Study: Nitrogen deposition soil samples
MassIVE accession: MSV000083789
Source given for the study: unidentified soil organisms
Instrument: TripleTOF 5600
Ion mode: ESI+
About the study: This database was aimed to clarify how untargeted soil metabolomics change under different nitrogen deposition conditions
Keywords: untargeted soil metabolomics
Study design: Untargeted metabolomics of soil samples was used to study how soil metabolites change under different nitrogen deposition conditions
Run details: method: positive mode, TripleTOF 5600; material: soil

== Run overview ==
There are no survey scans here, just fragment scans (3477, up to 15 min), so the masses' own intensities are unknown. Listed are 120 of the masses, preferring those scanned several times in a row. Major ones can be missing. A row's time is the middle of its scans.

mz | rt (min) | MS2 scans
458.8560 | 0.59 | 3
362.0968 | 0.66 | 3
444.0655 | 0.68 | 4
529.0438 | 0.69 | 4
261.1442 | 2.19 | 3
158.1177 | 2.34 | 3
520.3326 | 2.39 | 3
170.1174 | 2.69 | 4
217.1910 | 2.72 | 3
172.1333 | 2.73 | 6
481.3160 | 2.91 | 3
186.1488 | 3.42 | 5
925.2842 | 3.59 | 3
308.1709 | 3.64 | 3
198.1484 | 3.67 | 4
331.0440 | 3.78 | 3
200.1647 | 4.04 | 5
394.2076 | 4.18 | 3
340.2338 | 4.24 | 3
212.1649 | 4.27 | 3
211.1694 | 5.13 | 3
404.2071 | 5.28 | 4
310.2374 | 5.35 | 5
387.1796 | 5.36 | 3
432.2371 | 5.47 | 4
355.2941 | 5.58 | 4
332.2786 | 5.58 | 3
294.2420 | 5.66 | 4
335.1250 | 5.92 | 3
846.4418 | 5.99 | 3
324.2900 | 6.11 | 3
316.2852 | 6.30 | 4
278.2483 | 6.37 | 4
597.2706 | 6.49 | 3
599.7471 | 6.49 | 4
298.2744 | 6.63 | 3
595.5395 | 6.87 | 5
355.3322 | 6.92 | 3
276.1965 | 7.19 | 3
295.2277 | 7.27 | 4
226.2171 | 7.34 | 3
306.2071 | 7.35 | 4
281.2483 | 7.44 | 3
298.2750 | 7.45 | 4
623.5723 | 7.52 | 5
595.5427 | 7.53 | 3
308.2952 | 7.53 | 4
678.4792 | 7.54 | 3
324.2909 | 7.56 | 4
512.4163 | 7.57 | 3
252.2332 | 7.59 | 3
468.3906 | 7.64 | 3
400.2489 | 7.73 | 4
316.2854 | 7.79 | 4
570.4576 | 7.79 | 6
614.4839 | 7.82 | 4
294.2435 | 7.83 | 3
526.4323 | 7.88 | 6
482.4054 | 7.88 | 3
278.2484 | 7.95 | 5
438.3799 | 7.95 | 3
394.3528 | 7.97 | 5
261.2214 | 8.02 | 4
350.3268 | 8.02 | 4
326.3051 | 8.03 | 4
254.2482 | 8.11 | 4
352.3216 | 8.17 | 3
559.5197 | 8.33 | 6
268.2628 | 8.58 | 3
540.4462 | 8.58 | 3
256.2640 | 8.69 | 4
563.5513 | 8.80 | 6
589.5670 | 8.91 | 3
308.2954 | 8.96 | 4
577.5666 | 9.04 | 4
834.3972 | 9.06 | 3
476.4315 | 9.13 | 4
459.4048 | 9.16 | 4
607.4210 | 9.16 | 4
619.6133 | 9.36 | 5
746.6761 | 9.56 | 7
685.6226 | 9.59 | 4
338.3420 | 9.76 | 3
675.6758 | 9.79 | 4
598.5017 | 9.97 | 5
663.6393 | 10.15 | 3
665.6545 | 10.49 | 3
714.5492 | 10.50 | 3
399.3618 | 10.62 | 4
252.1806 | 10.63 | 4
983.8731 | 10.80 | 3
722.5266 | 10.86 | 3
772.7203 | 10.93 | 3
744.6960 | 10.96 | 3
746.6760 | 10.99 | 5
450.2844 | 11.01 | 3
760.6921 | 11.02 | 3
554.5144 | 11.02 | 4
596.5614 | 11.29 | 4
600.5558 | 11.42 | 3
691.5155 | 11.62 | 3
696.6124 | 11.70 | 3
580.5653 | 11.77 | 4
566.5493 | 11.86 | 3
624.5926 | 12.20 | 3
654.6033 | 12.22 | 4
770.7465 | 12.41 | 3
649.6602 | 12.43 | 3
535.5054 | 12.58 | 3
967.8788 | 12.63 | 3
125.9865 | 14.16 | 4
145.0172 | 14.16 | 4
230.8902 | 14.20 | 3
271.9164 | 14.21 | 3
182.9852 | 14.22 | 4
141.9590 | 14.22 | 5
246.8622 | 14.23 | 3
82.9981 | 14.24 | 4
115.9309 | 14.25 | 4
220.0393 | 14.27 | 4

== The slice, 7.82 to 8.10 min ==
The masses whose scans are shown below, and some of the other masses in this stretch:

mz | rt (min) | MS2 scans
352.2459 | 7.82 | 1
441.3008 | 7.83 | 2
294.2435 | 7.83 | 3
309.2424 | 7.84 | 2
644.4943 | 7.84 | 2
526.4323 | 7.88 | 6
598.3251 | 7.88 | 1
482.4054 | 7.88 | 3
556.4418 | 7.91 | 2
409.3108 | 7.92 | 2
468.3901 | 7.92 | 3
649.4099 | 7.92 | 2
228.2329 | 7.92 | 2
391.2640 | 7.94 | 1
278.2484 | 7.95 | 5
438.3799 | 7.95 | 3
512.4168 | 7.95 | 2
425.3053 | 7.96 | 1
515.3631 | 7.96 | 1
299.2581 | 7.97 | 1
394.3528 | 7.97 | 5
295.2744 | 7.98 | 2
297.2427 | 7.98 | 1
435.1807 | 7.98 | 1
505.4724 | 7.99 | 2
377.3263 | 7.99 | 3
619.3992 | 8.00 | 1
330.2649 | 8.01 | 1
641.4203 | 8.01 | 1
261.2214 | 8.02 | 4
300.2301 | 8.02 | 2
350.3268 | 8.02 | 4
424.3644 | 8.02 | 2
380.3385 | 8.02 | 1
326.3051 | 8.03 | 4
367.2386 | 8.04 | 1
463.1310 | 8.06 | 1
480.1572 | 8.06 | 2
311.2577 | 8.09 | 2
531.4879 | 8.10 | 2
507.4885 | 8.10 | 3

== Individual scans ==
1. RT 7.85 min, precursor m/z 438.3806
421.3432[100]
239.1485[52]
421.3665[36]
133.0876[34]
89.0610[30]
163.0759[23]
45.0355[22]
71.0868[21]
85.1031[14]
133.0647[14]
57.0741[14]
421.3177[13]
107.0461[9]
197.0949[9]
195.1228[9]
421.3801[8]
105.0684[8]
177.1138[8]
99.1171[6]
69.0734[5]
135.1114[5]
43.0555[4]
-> Fragment formulas: 239.1485 C10H23O6+, 195.1228 C8H19O5+, 133.0647 C9H9O+, 71.0868 C5H11+. Tentative composition C23H52NO6+.

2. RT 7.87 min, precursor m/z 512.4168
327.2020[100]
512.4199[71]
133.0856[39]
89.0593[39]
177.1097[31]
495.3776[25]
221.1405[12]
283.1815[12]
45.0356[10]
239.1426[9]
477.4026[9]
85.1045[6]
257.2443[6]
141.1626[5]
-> C26H58NO8+; most likely C26H54O8 as [M+NH4]+. No structure assigned. Likely class: Organooxygen compounds.
Chance of each structure for C26H54O8 [M+NH4]+: Dodecylheptaglycol, CCCCCCCCCCCCOCCOCCOCCOCCOCCOCCOCCO (0.18); CCCCCCCCCCC(C)OCCOCCOCCOCCOCCOCCOCCO (in silico) (0.07); CCCCCCCC(CCCC)OCCOCCOCCOCCOCCOCCOCCO (0.06); not listed (0.69)

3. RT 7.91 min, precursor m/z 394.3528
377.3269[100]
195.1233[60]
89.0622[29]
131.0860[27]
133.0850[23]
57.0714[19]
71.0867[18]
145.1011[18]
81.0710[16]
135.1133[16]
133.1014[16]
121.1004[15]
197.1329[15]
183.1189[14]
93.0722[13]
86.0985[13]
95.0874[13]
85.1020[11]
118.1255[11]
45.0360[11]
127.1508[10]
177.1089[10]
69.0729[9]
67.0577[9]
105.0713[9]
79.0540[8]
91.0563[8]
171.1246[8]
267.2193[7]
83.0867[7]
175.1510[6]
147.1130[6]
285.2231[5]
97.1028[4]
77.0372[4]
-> Losses from the precursor: NH3 to 377.3269. Tentative composition C21H48NO5+.
Chance of each structure for C21H44O5 [M+NH4]+: 2-[2-[2-(2-tridecoxyethoxy)ethoxy]ethoxy]ethanol, CCCCCCCCCCCCCOCCOCCOCCOCCO (0.38); not listed (0.62)

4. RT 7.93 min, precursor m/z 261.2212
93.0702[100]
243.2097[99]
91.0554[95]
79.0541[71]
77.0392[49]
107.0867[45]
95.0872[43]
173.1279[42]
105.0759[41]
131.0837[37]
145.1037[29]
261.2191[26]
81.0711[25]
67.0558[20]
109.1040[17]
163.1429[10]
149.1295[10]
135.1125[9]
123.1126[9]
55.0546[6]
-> Fragments: 243.2097 C18H27+, 107.0867 C8H11+, 93.0702 C7H9+, 91.0554 C7H7+, 79.0541 C6H7+, 77.0392 C6H5+. The ion is C18H29O+.
Chance of each structure for C18H28O [M+H]+: C1=C2C3CCCCC3OC3(CCCCC3)C2CCC1 (0.07); O=CC12CCCC1C1CCC3CCCCC3C1CC2 (0.04); not listed (0.89)

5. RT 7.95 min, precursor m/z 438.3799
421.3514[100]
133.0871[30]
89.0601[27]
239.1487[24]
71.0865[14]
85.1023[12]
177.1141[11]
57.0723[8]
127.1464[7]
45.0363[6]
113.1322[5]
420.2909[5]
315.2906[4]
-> C23H52NO6+; most likely C23H48O6 as [M+NH4]+. No structure assigned. Likely class: Organooxygen compounds.
Chance of each structure for C23H48O6 [M+NH4]+: 2-[2-[2-[2-(2-tridecoxyethoxy)ethoxy]ethoxy]ethoxy]ethanol, CCCCCCCCCCCCCOCCOCCOCCOCCOCCO (0.13); CC(C)CCCCCCCCCCOCCOCCOCCOCCOCCO (0.09); CCCCCCCCCCC(C)COCCOCCOCCOCCOCCO (in silico) (0.03); not listed (0.75)

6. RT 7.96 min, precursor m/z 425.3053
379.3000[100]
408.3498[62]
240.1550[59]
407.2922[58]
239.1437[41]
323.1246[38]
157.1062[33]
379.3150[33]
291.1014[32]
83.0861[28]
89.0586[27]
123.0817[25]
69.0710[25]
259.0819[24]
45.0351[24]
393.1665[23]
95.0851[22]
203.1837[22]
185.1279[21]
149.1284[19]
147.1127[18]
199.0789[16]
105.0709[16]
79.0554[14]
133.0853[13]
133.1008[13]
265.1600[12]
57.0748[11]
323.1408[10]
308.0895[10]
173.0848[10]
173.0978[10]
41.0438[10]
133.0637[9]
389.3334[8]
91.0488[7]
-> Losses from the precursor: H2O to 407.2922, CH2O2 to 379.3000. Tentative composition C28H41O3+.

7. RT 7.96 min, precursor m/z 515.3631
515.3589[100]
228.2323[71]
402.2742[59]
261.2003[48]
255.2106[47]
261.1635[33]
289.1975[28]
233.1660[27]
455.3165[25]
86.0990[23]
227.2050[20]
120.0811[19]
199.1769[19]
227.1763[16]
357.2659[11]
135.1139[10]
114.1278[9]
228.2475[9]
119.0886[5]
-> Small ions: 120.0811 C8H10N+, 114.1278 C7H16N+. Commonly read as 120.0811 (phenylalanine immonium), though other structures fit. Formula: undetermined. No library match.

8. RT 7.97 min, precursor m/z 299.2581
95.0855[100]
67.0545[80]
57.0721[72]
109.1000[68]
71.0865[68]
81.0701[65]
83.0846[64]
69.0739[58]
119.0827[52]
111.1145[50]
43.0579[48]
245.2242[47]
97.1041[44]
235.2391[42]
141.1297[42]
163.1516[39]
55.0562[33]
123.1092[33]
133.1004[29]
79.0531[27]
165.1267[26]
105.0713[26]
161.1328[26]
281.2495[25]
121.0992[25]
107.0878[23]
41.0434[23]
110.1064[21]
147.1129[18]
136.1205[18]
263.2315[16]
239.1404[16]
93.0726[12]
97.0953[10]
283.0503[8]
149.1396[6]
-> Losses from the precursor: H2O to 281.2495. The ion is C18H35O3+. A better scan would help confirm this. Much of the strong signal is not assigned to this ion.

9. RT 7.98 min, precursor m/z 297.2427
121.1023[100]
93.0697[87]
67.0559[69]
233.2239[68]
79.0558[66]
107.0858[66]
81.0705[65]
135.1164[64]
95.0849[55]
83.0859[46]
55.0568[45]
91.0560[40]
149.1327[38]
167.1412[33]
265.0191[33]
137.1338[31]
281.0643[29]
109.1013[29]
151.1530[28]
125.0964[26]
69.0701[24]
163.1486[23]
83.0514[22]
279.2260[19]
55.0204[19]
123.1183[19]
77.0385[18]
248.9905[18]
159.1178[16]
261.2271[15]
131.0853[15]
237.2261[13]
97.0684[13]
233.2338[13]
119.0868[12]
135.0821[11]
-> A weak lead: FA 18:2;O, C18H32O3, [M+H]+.

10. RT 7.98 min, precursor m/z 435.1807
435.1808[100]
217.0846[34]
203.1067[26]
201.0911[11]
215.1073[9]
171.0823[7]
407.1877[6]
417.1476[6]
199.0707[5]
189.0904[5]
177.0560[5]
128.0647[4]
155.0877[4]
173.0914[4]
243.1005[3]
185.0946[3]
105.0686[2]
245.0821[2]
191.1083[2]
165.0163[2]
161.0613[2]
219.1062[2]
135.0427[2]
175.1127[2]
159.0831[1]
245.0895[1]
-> Losses from the precursor: CO to 407.1877. Peaks explained: 217.0846 C13H13O3+, 203.1067 C13H15O2+, 201.0911 C13H13O2+. Tentative composition C26H27O6+.

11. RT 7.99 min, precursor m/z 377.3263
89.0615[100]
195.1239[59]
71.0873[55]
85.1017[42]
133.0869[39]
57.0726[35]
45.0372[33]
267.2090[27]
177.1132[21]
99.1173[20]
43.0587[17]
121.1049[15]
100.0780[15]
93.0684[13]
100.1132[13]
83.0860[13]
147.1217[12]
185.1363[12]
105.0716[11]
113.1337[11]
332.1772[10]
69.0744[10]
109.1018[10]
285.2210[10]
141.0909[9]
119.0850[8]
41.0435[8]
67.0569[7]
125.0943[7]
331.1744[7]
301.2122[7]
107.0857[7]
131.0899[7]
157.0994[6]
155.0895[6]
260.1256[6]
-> C21H45O5+; most likely C21H44O5 as [M+H]+. No structure assigned.

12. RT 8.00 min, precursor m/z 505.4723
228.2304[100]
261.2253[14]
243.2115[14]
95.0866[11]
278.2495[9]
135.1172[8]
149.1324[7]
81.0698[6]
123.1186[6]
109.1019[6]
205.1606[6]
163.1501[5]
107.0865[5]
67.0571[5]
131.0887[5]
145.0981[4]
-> Tentative composition C32H61N2O2+.
Chance of each structure for C32H57NO2 [M+NH4]+: CCC=CCC=CCC=CCCCCCCCC(=O)NC(=O)CCCCCCCCCCCCC (in silico) (0.20); not listed (0.80)

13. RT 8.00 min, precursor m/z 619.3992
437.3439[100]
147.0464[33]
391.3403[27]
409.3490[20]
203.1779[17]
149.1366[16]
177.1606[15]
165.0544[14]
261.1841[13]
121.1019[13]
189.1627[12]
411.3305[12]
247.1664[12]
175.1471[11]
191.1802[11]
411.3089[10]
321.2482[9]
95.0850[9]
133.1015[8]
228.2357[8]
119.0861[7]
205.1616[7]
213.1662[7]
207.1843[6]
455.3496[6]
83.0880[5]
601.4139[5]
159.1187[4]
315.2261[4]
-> [M+H]+ of C39H54O6; a weak lead is 3-O-cis-Coumaroylmaslinic acid, CC1(C)CCC2(C(=O)O)CCC3(C)C(=CCC4C5(C)CC(O)C(OC(=O)C=Cc6ccc(O)cc6)C(C)(C)C5CCC43C)C2C1 or something close to it.
Chance of each structure for C39H54O6 [M+H]+: 3-O-cis-Coumaroylmaslinic acid, CC1(C)CCC2(C(=O)O)CCC3(C)C(=CCC4C5(C)CC(O)C(OC(=O)C=Cc6ccc(O)cc6)C(C)(C)C5CCC43C)C2C1 (0.16); CC1CCC2(C(=O)O)CCC3(C)C(=CCC4C5(C)CC(O)C(OC(=O)C=Cc6ccc(O)cc6)C(C)(C)C5CCC43C)C2C1C (0.09); not listed (0.75)

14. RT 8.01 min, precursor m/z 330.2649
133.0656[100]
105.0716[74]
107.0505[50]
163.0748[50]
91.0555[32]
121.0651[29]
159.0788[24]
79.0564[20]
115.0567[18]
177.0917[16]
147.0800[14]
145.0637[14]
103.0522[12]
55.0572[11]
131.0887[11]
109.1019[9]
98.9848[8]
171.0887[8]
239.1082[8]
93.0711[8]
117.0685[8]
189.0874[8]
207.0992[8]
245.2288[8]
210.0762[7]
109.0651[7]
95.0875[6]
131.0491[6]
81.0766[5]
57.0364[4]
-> Tentative composition C18H36NO4+.

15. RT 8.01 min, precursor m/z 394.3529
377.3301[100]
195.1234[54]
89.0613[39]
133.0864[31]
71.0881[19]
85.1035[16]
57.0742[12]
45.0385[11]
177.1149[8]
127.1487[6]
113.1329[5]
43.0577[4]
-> Elutes with scan 11, and together they fit one molecule, C21H44O5, as [M+H]+ there and [M+NH4]+ here. So this ion is probably C21H48NO5+.
Chance of each structure for C21H44O5 [M+NH4]+: 2-[2-[2-(2-tridecoxyethoxy)ethoxy]ethoxy]ethanol, CCCCCCCCCCCCCOCCOCCOCCOCCO (0.25); 2-[2-[2-[2-(11-methyldodecoxy)ethoxy]ethoxy]ethoxy]ethanol, CC(C)CCCCCCCCCCOCCOCCOCCOCCO (0.03); not listed (0.72)

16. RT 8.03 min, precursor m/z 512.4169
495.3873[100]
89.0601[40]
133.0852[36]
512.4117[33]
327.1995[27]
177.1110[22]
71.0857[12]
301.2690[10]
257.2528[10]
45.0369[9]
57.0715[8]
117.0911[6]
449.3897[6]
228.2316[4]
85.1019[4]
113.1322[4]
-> Losses from the precursor: NH3 to 495.3873. Assigned ions: 495.3873 C26H55O8+, 327.1995 C14H31O8+, 177.1110 C8H17O4+, 133.0852 C6H13O3+, 89.0601 C4H9O2+, 71.0857 C5H11+. [M+NH4]+ of C26H54O8; a weak lead is Dodecylheptaglycol, CCCCCCCCCCCCOCCOCCOCCOCCOCCOCCOCCO or something close to it. Likely class: Organooxygen compounds.

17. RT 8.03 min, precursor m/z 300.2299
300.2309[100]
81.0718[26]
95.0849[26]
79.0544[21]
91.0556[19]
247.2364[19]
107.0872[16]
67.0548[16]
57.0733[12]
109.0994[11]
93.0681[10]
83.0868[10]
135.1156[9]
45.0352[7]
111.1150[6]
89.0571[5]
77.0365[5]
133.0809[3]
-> The ion is C18H31NNaO+. This ion alone may not settle the call.

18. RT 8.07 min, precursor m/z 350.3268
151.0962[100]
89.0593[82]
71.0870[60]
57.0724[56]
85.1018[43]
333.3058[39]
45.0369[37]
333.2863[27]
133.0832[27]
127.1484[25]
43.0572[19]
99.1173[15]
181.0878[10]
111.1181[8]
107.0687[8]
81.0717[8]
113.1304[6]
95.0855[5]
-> Fragments: 151.0962 C6H15O4+, 71.0870 C5H11+. [M+NH4]+ of C19H40O4; a weak lead is 2-[2-(2-tridecoxyethoxy)ethoxy]ethanol, CCCCCCCCCCCCCOCCOCCOCCO or something close to it. Likely class: Organooxygen compounds.

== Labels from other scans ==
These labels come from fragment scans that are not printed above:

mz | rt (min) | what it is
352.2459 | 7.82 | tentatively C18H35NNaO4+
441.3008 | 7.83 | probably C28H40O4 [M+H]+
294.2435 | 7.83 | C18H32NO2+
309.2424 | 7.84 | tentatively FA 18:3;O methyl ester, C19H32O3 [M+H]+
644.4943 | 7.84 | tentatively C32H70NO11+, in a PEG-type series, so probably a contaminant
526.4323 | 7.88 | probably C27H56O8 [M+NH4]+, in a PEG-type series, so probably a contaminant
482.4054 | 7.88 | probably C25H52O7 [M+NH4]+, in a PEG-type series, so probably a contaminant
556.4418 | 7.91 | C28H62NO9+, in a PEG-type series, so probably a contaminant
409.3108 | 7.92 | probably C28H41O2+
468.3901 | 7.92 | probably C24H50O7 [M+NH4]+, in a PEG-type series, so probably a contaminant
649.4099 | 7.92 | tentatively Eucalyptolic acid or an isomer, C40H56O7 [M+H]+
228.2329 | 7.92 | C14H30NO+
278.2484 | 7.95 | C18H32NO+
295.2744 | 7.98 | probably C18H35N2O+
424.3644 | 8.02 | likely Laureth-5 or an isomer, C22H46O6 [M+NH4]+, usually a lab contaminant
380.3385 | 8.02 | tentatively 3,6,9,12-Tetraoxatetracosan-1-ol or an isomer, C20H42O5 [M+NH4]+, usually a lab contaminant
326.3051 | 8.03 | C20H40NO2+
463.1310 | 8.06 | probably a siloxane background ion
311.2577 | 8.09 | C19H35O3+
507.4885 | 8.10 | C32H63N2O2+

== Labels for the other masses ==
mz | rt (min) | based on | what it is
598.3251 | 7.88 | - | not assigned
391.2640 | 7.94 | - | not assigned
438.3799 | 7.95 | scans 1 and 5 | probably C23H48O6 [M+NH4]+, in a PEG-type series, so probably a contaminant
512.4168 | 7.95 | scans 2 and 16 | tentatively Dodecylheptaglycol or an isomer, C26H54O8 [M+NH4]+, usually a lab contaminant
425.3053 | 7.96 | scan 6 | tentatively C28H41O3+
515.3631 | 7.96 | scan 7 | not assigned
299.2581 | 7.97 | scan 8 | probably C18H35O3+ (the spectrum may be mixed)
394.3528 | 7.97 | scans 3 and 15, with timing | probably [M+NH4]+ of the molecule that gives 377.3263 (C21H44O5)
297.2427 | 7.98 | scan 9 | tentatively FA 18:2;O, C18H32O3 [M+H]+
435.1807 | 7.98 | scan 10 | tentatively C26H27O6+
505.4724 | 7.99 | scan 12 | tentatively C32H61N2O2+
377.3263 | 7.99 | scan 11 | probably C21H44O5 [M+H]+
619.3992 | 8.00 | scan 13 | tentatively 3-O-cis-Coumaroylmaslinic acid or an isomer, C39H54O6 [M+H]+
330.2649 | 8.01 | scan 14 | tentatively C18H36NO4+
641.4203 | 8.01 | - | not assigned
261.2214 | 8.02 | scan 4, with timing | probably [M+H-2H2O]+ of the molecule that gives 297.2427 (tentatively FA 18:2;O)
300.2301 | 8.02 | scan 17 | probably C18H31NNaO+
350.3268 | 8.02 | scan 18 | tentatively 2-[2-(2-tridecoxyethoxy)ethoxy]ethanol or an isomer, C19H40O4 [M+NH4]+, usually a lab contaminant
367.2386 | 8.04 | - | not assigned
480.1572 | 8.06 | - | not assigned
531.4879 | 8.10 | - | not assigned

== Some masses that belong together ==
- At 7.98 min, 2 masses probably come from one molecule, tentatively FA 18:2;O (C18H32O3): 297.2427 [M+H]+ and 261.2214 [M+H-2H2O]+.
- At 7.99 min, 2 masses probably come from one molecule, C21H44O5: 377.3263 [M+H]+ and 394.3528 [M+NH4]+.